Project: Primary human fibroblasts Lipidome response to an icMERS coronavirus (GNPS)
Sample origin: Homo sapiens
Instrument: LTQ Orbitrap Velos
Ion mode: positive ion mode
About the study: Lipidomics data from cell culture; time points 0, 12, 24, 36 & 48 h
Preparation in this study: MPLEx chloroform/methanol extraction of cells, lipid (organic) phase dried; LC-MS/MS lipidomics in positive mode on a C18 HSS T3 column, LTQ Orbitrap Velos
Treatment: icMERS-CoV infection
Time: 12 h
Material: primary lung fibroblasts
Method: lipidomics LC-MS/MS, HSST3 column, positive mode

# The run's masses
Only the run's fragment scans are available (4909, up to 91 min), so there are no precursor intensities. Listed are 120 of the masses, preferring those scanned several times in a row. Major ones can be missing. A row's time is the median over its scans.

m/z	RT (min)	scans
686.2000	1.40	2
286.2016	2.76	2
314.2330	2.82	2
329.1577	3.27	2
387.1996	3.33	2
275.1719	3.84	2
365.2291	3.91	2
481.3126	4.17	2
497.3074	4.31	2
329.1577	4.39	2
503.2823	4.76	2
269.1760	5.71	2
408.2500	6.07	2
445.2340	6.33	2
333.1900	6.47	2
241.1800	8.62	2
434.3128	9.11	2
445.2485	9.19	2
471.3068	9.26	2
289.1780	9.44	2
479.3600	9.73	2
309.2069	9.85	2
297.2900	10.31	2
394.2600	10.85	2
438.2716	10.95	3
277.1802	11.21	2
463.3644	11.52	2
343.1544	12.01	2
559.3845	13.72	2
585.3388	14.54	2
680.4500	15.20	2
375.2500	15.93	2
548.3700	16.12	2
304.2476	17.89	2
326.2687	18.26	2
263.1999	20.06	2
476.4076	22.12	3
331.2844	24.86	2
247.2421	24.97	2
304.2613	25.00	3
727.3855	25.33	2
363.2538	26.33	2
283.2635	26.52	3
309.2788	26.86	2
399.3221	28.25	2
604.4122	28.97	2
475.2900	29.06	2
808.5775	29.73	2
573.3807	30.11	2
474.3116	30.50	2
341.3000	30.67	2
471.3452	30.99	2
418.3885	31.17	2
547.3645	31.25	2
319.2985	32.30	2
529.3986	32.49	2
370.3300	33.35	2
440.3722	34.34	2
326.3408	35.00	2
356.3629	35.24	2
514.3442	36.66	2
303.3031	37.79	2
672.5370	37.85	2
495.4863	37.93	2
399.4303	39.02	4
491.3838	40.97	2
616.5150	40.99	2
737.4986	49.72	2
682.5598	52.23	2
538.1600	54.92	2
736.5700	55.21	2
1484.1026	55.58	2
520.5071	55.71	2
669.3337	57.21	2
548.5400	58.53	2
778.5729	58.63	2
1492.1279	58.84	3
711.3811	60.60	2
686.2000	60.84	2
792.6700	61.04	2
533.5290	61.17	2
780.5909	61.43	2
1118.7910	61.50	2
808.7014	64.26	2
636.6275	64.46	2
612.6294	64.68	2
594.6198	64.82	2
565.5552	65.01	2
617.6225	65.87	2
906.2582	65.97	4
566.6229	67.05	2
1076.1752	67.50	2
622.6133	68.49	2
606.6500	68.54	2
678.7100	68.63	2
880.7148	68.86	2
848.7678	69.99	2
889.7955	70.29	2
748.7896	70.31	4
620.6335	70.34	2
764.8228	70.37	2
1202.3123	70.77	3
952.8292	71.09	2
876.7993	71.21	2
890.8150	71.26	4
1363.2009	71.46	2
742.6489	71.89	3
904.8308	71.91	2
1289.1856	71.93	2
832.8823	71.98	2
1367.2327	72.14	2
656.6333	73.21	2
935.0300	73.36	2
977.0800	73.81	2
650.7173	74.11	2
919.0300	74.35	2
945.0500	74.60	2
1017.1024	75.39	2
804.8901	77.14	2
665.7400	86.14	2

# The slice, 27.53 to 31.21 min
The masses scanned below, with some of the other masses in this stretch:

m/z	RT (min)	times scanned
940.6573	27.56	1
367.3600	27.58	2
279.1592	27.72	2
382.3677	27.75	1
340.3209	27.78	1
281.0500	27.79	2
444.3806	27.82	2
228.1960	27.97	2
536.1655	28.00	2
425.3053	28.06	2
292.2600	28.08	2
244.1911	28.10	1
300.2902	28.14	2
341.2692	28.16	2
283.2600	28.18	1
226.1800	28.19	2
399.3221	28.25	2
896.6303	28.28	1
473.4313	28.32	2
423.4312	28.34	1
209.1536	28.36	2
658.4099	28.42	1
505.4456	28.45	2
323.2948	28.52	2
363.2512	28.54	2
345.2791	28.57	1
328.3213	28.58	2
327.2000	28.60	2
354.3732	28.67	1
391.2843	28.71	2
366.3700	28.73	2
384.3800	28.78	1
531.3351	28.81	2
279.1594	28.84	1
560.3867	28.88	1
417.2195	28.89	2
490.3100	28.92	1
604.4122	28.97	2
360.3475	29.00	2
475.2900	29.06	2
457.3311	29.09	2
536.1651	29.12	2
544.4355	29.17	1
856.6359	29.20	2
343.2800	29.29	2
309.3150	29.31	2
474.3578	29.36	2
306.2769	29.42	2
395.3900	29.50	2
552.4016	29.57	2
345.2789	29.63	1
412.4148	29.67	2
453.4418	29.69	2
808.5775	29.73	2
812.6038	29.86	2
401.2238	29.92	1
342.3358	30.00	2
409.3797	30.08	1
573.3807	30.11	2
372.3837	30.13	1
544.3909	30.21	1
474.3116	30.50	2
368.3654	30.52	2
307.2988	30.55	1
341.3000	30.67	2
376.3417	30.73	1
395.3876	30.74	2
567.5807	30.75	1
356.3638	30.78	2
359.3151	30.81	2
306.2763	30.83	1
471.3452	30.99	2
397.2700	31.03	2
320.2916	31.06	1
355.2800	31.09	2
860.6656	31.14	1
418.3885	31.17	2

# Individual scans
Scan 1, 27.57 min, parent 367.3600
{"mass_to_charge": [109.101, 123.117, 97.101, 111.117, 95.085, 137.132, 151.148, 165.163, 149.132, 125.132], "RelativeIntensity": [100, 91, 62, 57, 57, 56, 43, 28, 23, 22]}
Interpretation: Tentatively the lipid FA 24:1 (C24H46O2, [M+H]+). A better scan would help confirm this.

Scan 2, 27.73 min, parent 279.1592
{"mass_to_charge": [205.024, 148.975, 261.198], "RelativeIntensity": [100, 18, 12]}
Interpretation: The ion is C16H23O4+. A better scan would help confirm this. Some main peaks are unassigned, so the spectrum may be mixed.

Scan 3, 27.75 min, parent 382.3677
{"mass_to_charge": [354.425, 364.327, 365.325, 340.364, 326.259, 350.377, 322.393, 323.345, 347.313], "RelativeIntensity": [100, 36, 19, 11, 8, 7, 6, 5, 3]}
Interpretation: Tentative composition C24H48NO2+.

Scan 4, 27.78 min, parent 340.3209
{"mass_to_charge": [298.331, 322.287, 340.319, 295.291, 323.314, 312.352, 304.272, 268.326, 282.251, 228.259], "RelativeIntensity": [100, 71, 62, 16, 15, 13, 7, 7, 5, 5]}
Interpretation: Tentative composition C21H42NO2+. A better scan would help confirm this. Some main peaks are unassigned, so the spectrum may be mixed.

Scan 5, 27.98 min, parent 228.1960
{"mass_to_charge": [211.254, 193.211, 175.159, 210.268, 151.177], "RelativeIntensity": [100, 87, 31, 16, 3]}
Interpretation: The ion is C13H26NO2+. A better scan would help confirm this. Some main peaks are unassigned, so the spectrum may be mixed.

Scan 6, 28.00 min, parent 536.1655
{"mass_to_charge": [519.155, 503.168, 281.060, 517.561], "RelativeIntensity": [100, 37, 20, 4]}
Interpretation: Likely siloxane background ion. A better scan would help confirm this.

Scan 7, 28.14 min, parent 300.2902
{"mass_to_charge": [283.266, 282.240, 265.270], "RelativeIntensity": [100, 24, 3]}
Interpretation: Tentative composition C18H38NO2+.

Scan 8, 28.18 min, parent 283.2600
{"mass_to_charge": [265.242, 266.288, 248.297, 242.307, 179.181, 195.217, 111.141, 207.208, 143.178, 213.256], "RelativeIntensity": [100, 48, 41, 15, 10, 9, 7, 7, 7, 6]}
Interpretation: Tentative composition C18H35O2+. A better scan would help confirm this.

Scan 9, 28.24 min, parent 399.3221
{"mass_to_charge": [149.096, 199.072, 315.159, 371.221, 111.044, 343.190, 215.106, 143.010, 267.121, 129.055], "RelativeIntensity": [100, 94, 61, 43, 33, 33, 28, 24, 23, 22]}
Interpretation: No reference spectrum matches. Formula: undetermined.

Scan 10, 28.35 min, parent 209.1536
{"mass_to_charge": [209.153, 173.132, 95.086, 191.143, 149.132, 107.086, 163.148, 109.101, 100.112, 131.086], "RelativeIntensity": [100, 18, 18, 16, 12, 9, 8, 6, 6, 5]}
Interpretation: Fragments: 191.143 C13H19O+, 173.132 C13H17+, 149.132 C11H17+, 95.086 C7H11+. Ion C13H21O2+, likely [M+H]+ of C13H20O2; structure open.

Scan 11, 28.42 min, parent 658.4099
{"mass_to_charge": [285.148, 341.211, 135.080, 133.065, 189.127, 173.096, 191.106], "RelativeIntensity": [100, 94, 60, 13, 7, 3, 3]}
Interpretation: Fragment formulas: 341.211 C22H29O3+, 285.148 C18H21O3+, 189.127 C13H17O+, 135.080 C9H11O+, 133.065 C9H9O+. Ion C41H56NO6+, likely [M+NH4]+ of C41H52O6; structure open. Class: Benzene and substituted derivatives.
Chance of each structure for C41H52O6 [M+NH4]+: CC(C)(C)c1ccc(OCC(O)COc2ccc(C(C)(C)c3ccc(OCC(O)COc4ccc(C(C)(C)C)cc4)cc3)cc2)cc1 (in silico): 0.22; other: 0.78

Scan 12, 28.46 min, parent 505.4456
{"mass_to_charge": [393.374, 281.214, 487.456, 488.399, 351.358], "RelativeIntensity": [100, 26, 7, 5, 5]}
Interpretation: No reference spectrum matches. Ranked ion formulas (unconfirmed): C29H61O6+, score 0.27.

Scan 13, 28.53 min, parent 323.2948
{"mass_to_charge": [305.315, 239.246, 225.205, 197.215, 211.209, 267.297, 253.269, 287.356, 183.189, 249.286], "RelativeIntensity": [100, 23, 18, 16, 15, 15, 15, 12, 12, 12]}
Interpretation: The ion is C21H39O2+. A better scan would help confirm this. Some main peaks are unassigned, so the spectrum may be mixed.

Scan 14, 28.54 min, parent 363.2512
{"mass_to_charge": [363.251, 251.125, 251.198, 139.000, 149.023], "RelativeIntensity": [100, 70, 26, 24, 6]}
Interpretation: [M+Na]+ of C20H36O4; probably Bis(2-ethylhexyl), CCCCC(CC)COC(=O)C=CC(=O)OCC(CC)CCCC or a near isomer. Class: Fatty Acyls.
Chance of each structure for C20H36O4 [M+Na]+: Bis(2-ethylhexyl), CCCCC(CC)COC(=O)C=CC(=O)OCC(CC)CCCC: 0.48; 2-Butenedioic acid (2Z)-, dioctyl ester, CCCCCCCCOC(=O)C=CC(=O)OCCCCCCCC: 0.07; bis(6-methylheptyl) (Z)-but-2-enedioate, CC(C)CCCCCOC(=O)C=CC(=O)OCCCCCC(C)C: 0.03; other: 0.42

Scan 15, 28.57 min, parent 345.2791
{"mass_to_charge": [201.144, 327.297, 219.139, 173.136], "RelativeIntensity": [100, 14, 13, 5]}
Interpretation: The ion is C23H37O2+. A better scan would help confirm this. Some main peaks are unassigned, so the spectrum may be mixed.

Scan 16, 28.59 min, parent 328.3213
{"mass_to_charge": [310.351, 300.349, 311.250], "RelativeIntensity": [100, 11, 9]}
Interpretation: The ion is C20H42NO2+. A better scan would help confirm this. Some main peaks are unassigned, so the spectrum may be mixed.

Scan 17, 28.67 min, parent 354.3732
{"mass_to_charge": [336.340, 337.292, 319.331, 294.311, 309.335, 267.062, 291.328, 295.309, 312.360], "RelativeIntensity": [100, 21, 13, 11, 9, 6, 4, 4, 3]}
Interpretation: Tentative composition C23H48NO+. A better scan would help confirm this.

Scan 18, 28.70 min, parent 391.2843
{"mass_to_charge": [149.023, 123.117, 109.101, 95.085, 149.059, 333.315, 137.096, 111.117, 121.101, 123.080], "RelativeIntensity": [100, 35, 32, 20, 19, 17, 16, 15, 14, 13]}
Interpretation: Assigned ions: 149.023 C8H5O3+, 123.117 C9H15+, 109.101 C8H13+, 95.085 C7H11+. Ion C24H39O4+, likely [M+H]+ of C24H38O4; structure open.

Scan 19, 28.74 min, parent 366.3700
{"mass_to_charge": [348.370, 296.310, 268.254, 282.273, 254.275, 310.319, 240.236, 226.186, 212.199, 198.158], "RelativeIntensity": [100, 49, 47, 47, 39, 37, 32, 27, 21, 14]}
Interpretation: The ion is C24H48NO+. A better scan would help confirm this. Some main peaks are unassigned, so the spectrum may be mixed.

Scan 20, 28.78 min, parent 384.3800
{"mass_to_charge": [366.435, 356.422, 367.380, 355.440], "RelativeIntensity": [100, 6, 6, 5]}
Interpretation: Tentative composition C24H50NO2+. A better scan would help confirm this. Some main peaks are unassigned, so the spectrum may be mixed.

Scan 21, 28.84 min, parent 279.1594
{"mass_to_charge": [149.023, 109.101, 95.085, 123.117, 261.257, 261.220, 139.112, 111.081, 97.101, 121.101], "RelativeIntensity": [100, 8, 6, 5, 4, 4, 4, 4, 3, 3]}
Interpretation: Assigned ions: 149.023 C8H5O3+, 109.101 C8H13+. Ion C16H23O4+, likely [M+H]+ of C16H22O4; structure open. Class: Benzene and substituted derivatives.

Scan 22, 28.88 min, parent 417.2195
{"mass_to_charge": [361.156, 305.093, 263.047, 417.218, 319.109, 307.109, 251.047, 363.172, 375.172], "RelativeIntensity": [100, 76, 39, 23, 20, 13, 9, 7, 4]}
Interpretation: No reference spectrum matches. Ranked ion formulas (unconfirmed): C23H33N2O3S+, score 0.19. Mass differences fit C4H8 to 361.156.

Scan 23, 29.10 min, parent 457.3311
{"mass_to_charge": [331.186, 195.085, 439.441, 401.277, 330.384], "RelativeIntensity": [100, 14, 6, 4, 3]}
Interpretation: Tentative composition C29H45O4+. A better scan would help confirm this. Some main peaks are unassigned, so the spectrum may be mixed.

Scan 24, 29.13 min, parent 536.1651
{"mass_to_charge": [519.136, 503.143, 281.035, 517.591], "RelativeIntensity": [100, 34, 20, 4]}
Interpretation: Likely siloxane background ion. A better scan would help confirm this.

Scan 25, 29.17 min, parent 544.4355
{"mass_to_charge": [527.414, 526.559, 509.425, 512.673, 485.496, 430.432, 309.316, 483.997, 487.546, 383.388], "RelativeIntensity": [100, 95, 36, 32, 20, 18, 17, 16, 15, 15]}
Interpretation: Assigned ions: 527.414 C34H55O4+, 383.388 C25H51O2+, 309.316 C21H41O+. Tentative composition C34H58NO4+.

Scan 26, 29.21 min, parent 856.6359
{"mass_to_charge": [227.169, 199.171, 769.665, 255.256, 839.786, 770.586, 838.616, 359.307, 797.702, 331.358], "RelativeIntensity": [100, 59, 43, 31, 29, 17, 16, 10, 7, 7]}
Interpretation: Tentative composition C44H90NO14+. A better scan would help confirm this. Some main peaks are unassigned, so the spectrum may be mixed.

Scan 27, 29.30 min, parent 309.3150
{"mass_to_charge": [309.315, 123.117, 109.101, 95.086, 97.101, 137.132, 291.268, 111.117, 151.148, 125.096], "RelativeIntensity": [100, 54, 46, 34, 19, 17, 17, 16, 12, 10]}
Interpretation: Peaks explained: 123.117 C9H15+, 109.101 C8H13+, 97.101 C7H13+, 95.086 C7H11+. The ion is C21H41O+.

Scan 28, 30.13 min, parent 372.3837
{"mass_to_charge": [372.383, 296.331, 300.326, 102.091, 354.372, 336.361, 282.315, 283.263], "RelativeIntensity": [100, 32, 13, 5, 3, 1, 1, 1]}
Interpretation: Assigned ions: 354.372 C23H48NO+, 300.326 C19H42NO+, 296.331 C20H42N+, 102.091 C5H12NO+. Ion C23H50NO2+, likely [M+H]+ of C23H49NO2; structure open.

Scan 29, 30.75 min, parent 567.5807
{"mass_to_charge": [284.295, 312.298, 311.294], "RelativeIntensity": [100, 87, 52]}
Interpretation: Assigned product ions: 311.294 C20H39O2+, 284.295 C18H38NO+. The ion is C36H75N2O2+.

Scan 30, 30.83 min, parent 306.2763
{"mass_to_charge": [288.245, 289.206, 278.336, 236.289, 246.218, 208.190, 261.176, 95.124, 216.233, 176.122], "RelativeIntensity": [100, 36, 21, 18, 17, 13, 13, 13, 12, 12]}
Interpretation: Tentative composition C18H37NNaO+. Another ion of the same compound would help confirm this.

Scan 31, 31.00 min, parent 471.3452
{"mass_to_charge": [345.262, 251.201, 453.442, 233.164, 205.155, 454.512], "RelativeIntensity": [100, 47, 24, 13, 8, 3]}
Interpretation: The ion is C30H47O4+. A better scan would help confirm this. Some main peaks are unassigned, so the spectrum may be mixed.

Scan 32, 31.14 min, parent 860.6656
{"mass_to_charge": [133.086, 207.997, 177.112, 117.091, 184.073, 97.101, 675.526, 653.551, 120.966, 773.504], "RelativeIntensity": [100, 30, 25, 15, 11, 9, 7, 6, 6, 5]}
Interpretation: Fragments: 177.112 C8H17O4+, 133.086 C6H13O3+, 117.091 C6H13O2+, 97.101 C7H13+. Ion C44H94NO14+, likely [M+NH4]+ of C44H90O14; structure open. Class: Organooxygen compounds.
Chance of each structure for C44H90O14 [M+NH4]+: CCCCCCCCCCCCCCCCCCOCCOCCOCCOCCOCCOCCOCCOCCOCCOCCOCCOCCOCCO: 0.51; other: 0.49

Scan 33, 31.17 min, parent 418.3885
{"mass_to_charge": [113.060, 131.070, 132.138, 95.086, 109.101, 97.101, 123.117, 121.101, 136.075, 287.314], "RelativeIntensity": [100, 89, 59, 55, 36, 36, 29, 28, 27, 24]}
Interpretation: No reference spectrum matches. Ranked ion formulas (unconfirmed): C24H52NO4+, score 0.38. By mass alone: 132.138 C7H18NO+, 121.101 C9H13+, 109.101 C8H13+, 97.101 C7H13+, 95.086 C7H11+.

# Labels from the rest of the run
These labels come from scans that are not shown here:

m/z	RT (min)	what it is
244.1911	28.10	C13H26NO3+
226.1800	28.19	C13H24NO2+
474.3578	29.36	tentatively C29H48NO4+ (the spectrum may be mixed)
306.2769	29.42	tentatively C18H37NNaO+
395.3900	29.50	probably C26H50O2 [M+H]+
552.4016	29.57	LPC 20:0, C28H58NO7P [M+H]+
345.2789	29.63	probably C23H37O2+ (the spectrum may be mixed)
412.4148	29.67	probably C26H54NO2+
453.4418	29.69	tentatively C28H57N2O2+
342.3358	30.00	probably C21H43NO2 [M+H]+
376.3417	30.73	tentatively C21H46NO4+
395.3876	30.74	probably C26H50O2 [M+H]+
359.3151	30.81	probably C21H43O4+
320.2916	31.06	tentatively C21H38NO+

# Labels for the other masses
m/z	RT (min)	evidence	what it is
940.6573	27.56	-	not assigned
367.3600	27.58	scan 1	tentatively FA 24:1, C24H46O2 [M+H]+
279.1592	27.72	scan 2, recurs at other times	probably C16H23O4+ (the spectrum may be mixed) (perhaps background, or a peak's tail)
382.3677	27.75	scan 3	tentatively C24H48NO2+
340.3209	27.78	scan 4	tentatively C21H42NO2+ (the spectrum may be mixed)
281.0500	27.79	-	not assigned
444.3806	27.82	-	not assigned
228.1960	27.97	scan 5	probably C13H26NO2+ (the spectrum may be mixed)
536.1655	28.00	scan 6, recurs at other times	probably a siloxane background ion (perhaps background, or a peak's tail)
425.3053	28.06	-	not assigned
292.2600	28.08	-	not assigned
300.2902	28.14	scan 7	tentatively C18H38NO2+
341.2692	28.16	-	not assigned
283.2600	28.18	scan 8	tentatively C18H35O2+
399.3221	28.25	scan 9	not assigned
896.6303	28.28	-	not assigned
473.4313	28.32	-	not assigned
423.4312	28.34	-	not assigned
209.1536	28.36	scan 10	probably C13H20O2 [M+H]+
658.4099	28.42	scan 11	probably C41H52O6 [M+NH4]+
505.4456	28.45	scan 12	not assigned
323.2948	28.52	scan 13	probably C21H39O2+ (the spectrum may be mixed)
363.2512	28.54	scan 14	likely Bis(2-ethylhexyl) or an isomer, C20H36O4 [M+Na]+, usually a lab contaminant
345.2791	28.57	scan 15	probably C23H37O2+ (the spectrum may be mixed)
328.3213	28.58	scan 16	probably C20H42NO2+ (the spectrum may be mixed)
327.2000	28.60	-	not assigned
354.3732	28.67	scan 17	tentatively C23H48NO+
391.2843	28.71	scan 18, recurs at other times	probably C24H38O4 [M+H]+ (perhaps background, or a peak's tail)
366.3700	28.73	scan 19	probably C24H48NO+ (the spectrum may be mixed)
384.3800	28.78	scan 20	tentatively C24H50NO2+ (the spectrum may be mixed)
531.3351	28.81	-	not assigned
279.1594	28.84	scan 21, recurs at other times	probably C16H22O4 [M+H]+ (perhaps background, or a peak's tail)
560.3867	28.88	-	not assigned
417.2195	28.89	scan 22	not assigned
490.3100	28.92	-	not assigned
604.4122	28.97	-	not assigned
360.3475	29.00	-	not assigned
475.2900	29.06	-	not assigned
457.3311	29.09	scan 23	tentatively C29H45O4+ (the spectrum may be mixed)
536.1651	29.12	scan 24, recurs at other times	probably a siloxane background ion (perhaps background, or a peak's tail)
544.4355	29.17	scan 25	tentatively C34H58NO4+
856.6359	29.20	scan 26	tentatively C44H90NO14+ (the spectrum may be mixed)
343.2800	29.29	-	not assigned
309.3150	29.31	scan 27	C21H41O+
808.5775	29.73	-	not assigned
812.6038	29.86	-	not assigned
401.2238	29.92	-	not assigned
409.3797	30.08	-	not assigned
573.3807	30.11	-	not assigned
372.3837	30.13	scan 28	probably C23H49NO2 [M+H]+
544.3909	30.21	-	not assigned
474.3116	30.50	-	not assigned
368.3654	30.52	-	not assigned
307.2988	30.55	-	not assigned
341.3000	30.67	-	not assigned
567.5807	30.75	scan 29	C36H75N2O2+
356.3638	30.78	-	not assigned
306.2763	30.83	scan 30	tentatively C18H37NNaO+
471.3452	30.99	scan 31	probably C30H47O4+ (the spectrum may be mixed)
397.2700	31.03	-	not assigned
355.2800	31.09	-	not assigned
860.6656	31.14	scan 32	probably C44H90O14 [M+NH4]+
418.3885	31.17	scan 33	not assigned